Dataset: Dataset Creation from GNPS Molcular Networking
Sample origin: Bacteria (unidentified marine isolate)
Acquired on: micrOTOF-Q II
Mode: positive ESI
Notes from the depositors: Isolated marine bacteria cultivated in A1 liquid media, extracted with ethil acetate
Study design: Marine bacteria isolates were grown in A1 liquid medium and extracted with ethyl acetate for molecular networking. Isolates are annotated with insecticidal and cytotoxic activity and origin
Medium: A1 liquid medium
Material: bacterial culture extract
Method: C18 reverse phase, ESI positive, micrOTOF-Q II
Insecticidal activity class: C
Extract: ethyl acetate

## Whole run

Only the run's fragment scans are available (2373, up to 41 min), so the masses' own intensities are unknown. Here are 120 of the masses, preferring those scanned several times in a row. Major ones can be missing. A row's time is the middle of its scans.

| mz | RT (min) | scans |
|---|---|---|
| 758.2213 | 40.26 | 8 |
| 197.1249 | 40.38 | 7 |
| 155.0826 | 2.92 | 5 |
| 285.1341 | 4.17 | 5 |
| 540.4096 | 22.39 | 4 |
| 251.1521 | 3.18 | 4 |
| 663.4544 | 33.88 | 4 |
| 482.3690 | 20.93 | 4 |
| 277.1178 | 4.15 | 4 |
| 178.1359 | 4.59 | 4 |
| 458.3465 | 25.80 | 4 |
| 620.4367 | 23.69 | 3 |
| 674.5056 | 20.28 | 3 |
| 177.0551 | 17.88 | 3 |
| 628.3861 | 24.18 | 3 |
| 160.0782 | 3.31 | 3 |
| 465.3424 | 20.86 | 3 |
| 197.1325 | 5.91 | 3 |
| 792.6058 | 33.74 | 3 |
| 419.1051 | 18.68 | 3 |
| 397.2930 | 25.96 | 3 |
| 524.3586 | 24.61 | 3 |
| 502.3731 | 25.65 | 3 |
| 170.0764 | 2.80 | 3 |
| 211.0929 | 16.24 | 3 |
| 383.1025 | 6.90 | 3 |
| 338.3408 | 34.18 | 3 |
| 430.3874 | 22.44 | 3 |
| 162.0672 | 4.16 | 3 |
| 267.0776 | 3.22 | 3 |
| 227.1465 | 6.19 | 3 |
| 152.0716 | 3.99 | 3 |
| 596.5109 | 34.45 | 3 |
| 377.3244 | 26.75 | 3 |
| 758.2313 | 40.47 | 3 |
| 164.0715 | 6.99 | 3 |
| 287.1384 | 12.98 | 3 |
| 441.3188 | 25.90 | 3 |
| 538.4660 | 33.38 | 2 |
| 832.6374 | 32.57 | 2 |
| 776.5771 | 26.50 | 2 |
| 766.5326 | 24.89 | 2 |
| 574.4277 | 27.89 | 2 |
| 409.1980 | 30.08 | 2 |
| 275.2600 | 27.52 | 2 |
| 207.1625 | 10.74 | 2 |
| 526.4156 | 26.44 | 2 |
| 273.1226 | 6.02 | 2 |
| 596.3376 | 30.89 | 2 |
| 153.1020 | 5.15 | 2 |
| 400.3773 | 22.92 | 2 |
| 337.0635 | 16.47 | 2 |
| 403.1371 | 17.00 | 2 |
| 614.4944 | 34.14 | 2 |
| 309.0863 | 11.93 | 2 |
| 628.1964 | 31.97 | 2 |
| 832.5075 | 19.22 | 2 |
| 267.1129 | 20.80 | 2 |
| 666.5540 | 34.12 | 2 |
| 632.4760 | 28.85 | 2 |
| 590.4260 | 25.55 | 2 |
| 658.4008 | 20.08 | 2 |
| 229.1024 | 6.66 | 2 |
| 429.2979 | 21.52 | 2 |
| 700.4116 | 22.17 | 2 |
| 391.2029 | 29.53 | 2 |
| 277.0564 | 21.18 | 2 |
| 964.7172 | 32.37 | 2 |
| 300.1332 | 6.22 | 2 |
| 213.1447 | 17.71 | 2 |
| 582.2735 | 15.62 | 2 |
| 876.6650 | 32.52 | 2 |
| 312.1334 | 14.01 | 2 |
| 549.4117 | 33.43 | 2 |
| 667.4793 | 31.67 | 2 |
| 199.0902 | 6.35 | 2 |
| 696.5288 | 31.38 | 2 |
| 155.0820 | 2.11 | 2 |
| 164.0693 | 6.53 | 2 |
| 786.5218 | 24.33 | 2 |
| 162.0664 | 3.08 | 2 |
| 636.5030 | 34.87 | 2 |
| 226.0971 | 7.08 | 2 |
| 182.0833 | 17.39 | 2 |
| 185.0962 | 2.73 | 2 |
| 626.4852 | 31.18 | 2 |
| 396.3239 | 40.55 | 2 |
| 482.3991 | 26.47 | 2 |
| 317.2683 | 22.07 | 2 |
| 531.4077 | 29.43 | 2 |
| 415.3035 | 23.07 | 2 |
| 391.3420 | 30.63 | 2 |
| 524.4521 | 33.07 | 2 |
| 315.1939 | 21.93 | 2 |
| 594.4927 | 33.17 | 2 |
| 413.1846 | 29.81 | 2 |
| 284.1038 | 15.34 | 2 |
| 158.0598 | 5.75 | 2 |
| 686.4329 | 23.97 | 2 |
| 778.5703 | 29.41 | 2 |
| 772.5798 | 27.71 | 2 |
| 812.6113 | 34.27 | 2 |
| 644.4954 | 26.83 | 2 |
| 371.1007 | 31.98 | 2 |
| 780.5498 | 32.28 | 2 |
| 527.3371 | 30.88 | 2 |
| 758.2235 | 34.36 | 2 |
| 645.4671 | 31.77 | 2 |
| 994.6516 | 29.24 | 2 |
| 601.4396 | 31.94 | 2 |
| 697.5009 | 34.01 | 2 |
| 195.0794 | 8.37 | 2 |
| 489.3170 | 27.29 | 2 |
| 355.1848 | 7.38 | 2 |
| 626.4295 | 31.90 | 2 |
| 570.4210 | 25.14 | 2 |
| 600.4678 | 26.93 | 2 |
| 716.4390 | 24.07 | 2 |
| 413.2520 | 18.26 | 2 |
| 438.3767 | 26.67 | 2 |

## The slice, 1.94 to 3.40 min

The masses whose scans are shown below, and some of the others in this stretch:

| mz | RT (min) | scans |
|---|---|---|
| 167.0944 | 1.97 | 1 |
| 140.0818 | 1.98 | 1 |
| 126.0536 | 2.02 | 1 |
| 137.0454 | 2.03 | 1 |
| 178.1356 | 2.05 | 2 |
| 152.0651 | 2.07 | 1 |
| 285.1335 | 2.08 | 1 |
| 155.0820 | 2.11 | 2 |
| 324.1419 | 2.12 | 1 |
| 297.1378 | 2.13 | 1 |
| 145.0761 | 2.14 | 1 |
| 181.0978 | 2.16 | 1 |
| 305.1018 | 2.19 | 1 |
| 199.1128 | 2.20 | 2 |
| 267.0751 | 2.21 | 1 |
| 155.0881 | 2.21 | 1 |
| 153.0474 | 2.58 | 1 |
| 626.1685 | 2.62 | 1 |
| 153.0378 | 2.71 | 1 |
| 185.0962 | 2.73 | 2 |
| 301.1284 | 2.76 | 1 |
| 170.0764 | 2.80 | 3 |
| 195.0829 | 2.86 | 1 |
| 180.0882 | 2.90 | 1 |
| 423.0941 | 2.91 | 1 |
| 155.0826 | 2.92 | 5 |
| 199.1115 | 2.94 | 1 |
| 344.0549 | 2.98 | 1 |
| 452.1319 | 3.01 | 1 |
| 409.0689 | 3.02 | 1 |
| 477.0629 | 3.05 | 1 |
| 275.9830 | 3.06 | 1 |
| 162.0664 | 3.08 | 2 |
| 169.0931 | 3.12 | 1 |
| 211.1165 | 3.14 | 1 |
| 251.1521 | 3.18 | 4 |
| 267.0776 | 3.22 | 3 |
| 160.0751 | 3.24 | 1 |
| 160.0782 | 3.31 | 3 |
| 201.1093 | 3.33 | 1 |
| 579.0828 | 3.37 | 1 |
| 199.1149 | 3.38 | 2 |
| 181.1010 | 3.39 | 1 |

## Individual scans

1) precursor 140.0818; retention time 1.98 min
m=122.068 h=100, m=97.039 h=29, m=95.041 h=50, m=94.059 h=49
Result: Ion C6H10N3O+, likely [M+H]+ of C6H9N3O; structure open.

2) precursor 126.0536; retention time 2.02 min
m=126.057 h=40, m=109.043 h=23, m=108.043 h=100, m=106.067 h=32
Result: Ion formula probably C6H8NO2+. This scan alone may not settle the call.
Assigned peaks:
  108.043 C6H6NO+ (H2O lost)

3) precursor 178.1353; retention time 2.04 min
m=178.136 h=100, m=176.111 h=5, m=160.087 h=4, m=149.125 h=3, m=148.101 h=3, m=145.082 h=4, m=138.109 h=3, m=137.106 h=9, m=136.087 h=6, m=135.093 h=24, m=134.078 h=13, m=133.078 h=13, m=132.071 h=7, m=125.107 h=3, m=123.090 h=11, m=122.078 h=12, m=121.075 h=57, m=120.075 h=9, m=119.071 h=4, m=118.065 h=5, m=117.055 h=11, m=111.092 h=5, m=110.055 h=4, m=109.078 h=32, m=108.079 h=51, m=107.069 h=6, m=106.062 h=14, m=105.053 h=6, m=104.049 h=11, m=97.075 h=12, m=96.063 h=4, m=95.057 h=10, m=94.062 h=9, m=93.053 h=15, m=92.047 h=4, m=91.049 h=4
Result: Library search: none. No formula scored well. Neutral losses: C3H6 to 136.087. By mass alone: 111.092 C6H11N2+.

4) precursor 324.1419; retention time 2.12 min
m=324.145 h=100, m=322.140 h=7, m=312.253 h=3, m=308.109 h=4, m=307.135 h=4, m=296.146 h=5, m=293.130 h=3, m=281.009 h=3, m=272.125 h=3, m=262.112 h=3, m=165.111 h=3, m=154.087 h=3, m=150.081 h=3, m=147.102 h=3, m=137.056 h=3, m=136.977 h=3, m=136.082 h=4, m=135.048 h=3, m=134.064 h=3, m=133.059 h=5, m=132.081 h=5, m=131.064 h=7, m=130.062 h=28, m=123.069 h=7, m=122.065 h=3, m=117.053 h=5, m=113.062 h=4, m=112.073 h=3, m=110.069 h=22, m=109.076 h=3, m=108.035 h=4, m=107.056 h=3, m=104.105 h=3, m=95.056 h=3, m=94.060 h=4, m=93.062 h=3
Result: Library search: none. No formula scored well. Neutral losses: CO to 296.146. By mass alone: 117.053 C5H9O3+, 104.105 C5H14NO+.

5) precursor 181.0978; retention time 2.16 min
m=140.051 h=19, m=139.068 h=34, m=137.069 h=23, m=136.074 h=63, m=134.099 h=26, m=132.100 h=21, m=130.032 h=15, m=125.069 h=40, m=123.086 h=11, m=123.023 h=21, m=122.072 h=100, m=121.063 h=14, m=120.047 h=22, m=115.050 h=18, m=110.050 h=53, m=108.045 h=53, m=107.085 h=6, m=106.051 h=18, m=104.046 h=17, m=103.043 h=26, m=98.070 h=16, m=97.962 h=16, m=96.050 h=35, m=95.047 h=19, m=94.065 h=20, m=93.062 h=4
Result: Ion formula probably C9H13N2O2+.
Assigned peaks:
  94.065 C6H8N+ (C3H5NO2 lost)
  95.047 C6H7O+ (C3H6N2O lost)
  107.085 C8H11+ (CH2N2O2 lost)
  108.045 C6H6NO+ (C3H7NO lost)
  115.050 C4H7N2O2+ (C5H6 lost)
  121.063 C8H9O+ (CH4N2O lost)
  125.069 C6H9N2O+ (C3H4O lost)
  136.074 C8H10NO+ (CH3NO lost)
  137.069 C7H9N2O+ (C2H4O lost)

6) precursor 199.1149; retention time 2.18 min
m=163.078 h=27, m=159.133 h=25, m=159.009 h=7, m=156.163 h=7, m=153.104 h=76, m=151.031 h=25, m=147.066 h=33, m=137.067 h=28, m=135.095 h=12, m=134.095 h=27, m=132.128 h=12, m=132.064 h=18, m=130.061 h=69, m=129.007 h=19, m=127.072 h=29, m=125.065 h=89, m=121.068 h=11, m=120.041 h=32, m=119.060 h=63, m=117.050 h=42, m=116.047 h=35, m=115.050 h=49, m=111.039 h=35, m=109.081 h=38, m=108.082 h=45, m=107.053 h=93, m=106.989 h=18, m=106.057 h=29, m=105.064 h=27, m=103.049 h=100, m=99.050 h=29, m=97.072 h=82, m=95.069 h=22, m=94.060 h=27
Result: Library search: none. No formula scored well. Neutral losses: C6H6 to 121.068.

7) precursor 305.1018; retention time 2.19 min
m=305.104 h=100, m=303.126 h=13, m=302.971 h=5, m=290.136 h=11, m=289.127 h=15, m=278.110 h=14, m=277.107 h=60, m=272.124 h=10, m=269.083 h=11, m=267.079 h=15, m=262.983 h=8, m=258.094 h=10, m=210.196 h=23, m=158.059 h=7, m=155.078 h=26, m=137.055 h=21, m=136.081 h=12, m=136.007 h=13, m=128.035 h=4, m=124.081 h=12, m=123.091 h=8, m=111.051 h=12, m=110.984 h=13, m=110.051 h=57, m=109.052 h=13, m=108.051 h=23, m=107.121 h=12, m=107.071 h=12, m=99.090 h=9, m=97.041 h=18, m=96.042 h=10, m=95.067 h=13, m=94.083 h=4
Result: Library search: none. No formula scored well. Neutral losses: CO to 277.107. By mass alone: 99.090 C5H11N2+, 97.041 C4H5N2O+.

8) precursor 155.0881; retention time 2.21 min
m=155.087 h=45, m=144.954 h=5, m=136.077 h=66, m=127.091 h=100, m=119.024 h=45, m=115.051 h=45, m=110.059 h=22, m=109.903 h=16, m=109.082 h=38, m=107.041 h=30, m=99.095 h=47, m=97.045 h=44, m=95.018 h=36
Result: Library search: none. No formula scored well. Neutral losses: CO to 127.091, CH2O2 to 109.082.

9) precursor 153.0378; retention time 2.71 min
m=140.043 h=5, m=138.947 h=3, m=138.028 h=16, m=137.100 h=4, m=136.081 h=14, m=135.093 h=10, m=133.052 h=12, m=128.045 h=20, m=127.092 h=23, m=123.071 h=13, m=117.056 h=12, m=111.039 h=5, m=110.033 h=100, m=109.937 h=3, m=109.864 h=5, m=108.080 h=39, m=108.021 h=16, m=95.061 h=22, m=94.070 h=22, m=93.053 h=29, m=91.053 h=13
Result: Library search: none. No formula scored well. By mass alone: 93.053 C3H9O3+.

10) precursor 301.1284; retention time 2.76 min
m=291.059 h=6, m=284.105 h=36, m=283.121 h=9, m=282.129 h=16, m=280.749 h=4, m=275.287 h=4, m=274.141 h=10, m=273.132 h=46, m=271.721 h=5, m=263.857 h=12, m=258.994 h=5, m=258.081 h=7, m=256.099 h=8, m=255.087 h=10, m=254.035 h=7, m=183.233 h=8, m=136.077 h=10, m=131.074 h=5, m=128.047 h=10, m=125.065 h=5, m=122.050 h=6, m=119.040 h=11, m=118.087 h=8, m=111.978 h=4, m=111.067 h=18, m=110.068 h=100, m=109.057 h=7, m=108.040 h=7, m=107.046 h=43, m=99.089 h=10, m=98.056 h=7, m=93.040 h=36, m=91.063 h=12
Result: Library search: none. No formula scored well. Neutral losses: CO to 273.132. By mass alone: 118.087 C5H12NO2+.

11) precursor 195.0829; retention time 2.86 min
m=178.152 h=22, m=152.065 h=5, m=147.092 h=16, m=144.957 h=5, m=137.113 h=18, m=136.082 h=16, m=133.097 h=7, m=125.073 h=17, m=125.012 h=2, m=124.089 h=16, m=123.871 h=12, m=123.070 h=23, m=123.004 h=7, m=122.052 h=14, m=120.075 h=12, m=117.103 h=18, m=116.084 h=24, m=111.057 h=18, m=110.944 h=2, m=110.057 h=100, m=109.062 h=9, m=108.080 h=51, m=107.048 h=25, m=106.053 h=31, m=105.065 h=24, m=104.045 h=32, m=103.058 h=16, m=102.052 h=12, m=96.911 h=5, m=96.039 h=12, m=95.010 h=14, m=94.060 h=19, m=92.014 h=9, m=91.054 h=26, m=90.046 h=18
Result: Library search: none. No formula scored well. By mass alone: 117.103 C5H13N2O+.

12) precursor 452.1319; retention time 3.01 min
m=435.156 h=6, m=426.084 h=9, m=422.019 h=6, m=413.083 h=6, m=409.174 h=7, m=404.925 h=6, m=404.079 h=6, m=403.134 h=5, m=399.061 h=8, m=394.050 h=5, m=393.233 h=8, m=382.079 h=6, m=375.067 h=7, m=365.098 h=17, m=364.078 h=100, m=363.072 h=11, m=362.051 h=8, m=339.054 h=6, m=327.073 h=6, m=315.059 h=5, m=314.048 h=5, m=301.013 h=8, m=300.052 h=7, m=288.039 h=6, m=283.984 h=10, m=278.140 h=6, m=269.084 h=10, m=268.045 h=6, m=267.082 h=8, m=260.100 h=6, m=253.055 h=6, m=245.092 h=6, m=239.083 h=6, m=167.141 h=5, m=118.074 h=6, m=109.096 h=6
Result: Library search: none. Tentative formulas, best first: C22H23NNaO8+, score 0.12.

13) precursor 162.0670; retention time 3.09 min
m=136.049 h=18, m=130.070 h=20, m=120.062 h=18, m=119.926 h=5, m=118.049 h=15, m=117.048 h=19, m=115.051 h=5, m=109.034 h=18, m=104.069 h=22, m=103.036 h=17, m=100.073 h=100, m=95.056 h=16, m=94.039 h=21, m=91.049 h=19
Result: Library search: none. No formula scored well.

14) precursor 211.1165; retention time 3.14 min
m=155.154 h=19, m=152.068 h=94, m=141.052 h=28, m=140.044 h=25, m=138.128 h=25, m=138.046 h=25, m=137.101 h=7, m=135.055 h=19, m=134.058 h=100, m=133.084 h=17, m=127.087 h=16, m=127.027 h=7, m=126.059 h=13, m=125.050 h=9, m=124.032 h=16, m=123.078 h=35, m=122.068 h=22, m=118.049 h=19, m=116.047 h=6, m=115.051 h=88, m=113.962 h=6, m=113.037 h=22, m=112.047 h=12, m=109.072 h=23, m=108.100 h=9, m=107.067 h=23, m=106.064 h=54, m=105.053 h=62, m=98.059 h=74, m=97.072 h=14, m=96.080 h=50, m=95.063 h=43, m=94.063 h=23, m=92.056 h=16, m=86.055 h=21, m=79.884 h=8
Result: The ion at 106.064 would be the monomer if this is a proton-bound dimer. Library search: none. No formula scored well. By mass alone: 138.128 C9H16N+, 105.053 C4H9O3+.

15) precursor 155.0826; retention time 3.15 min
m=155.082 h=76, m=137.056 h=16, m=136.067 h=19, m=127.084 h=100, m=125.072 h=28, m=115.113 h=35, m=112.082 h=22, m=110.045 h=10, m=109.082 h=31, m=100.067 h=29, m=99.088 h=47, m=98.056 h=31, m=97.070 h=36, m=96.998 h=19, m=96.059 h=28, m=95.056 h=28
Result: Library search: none. No formula scored well. Neutral losses: CH2O to 125.072.

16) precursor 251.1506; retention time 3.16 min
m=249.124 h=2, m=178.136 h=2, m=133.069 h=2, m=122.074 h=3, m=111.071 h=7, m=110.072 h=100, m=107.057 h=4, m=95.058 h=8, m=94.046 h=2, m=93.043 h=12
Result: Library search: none. Tentative formulas, best first: C12H19N4O2+, score 0.08.

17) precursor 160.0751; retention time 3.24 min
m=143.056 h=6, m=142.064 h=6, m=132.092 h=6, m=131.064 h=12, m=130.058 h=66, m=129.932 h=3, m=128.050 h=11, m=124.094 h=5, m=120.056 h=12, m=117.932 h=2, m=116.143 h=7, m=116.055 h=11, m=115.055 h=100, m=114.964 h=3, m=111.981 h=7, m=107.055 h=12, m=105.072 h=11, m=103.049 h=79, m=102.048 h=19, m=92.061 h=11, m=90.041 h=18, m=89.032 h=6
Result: Ion formula probably C10H10NO+. This scan alone may not settle the call. Much of the strong signal is not assigned to this ion.

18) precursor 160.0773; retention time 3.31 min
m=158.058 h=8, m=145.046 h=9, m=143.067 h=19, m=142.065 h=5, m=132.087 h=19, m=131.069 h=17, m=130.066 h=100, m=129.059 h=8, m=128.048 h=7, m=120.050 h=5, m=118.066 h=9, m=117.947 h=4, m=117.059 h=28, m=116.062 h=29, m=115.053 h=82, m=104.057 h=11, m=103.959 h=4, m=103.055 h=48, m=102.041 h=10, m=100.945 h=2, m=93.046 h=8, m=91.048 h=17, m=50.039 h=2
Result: The ion is C10H10NO+.
Assigned peaks:
  103.055 C8H7+ (C2H3NO lost)
  115.053 C9H7+ (CH3NO lost)
  128.048 C9H6N+ (CH4O lost)
  130.066 C9H8N+ (CH2O lost)
  142.065 C10H8N+ (H2O lost)
Chance of each structure for C10H9NO [M+H]+:
  0.07 quinolin-4-ylmethanol, OCc1ccnc2ccccc12
  0.06 5-aminonaphthalen-1-ol, Nc1cccc2c(O)cccc12
  0.05 4-aminonaphthalen-1-ol, Nc1ccc(O)c2ccccc12
  0.82 something else

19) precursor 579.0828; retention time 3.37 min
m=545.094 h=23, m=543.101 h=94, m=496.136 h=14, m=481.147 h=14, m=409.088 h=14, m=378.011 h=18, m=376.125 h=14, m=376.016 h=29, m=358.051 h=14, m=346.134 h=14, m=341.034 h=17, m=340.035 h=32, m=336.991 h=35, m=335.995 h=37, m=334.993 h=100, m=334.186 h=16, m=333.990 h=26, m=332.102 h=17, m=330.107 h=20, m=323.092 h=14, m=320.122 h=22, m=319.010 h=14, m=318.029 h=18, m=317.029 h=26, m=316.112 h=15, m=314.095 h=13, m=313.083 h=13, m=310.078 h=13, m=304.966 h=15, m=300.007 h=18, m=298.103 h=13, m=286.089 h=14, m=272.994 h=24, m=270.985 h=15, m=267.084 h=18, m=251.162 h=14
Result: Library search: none. No formula scored well. Neutral losses: H2S to 545.094, HCl to 543.101.

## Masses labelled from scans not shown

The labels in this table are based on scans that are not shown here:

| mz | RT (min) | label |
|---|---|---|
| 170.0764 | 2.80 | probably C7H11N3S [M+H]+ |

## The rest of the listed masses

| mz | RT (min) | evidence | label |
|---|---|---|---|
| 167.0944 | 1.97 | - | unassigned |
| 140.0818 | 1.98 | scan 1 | probably C6H9N3O [M+H]+ |
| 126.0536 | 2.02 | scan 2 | tentatively C6H8NO2+ |
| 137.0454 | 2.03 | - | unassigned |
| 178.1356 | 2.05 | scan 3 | unassigned |
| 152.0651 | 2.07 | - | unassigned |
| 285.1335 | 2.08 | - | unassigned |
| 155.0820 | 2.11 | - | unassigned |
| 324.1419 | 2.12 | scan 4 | unassigned |
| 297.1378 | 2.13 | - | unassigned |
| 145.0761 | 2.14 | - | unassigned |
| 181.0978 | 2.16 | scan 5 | tentatively C9H13N2O2+ |
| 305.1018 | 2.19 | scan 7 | unassigned |
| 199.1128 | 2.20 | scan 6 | unassigned |
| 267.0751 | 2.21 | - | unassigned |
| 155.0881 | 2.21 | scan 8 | unassigned |
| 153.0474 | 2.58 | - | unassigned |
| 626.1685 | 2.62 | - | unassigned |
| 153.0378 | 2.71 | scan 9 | unassigned |
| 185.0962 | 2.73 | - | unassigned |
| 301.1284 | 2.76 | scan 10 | unassigned |
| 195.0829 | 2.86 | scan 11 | unassigned |
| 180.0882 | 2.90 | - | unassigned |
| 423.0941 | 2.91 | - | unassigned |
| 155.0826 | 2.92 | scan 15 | unassigned |
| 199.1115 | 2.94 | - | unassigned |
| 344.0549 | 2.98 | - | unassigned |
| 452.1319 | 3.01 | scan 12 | unassigned |
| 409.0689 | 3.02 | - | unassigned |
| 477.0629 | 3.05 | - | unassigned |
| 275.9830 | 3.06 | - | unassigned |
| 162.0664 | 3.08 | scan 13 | unassigned |
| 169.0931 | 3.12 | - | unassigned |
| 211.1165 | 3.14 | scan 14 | unassigned |
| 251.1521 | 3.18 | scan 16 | unassigned |
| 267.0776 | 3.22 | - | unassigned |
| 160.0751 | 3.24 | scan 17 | tentatively C10H10NO+ (the spectrum may be mixed) |
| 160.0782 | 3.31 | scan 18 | C10H10NO+ |
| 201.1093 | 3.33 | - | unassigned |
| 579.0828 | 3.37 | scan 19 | unassigned |
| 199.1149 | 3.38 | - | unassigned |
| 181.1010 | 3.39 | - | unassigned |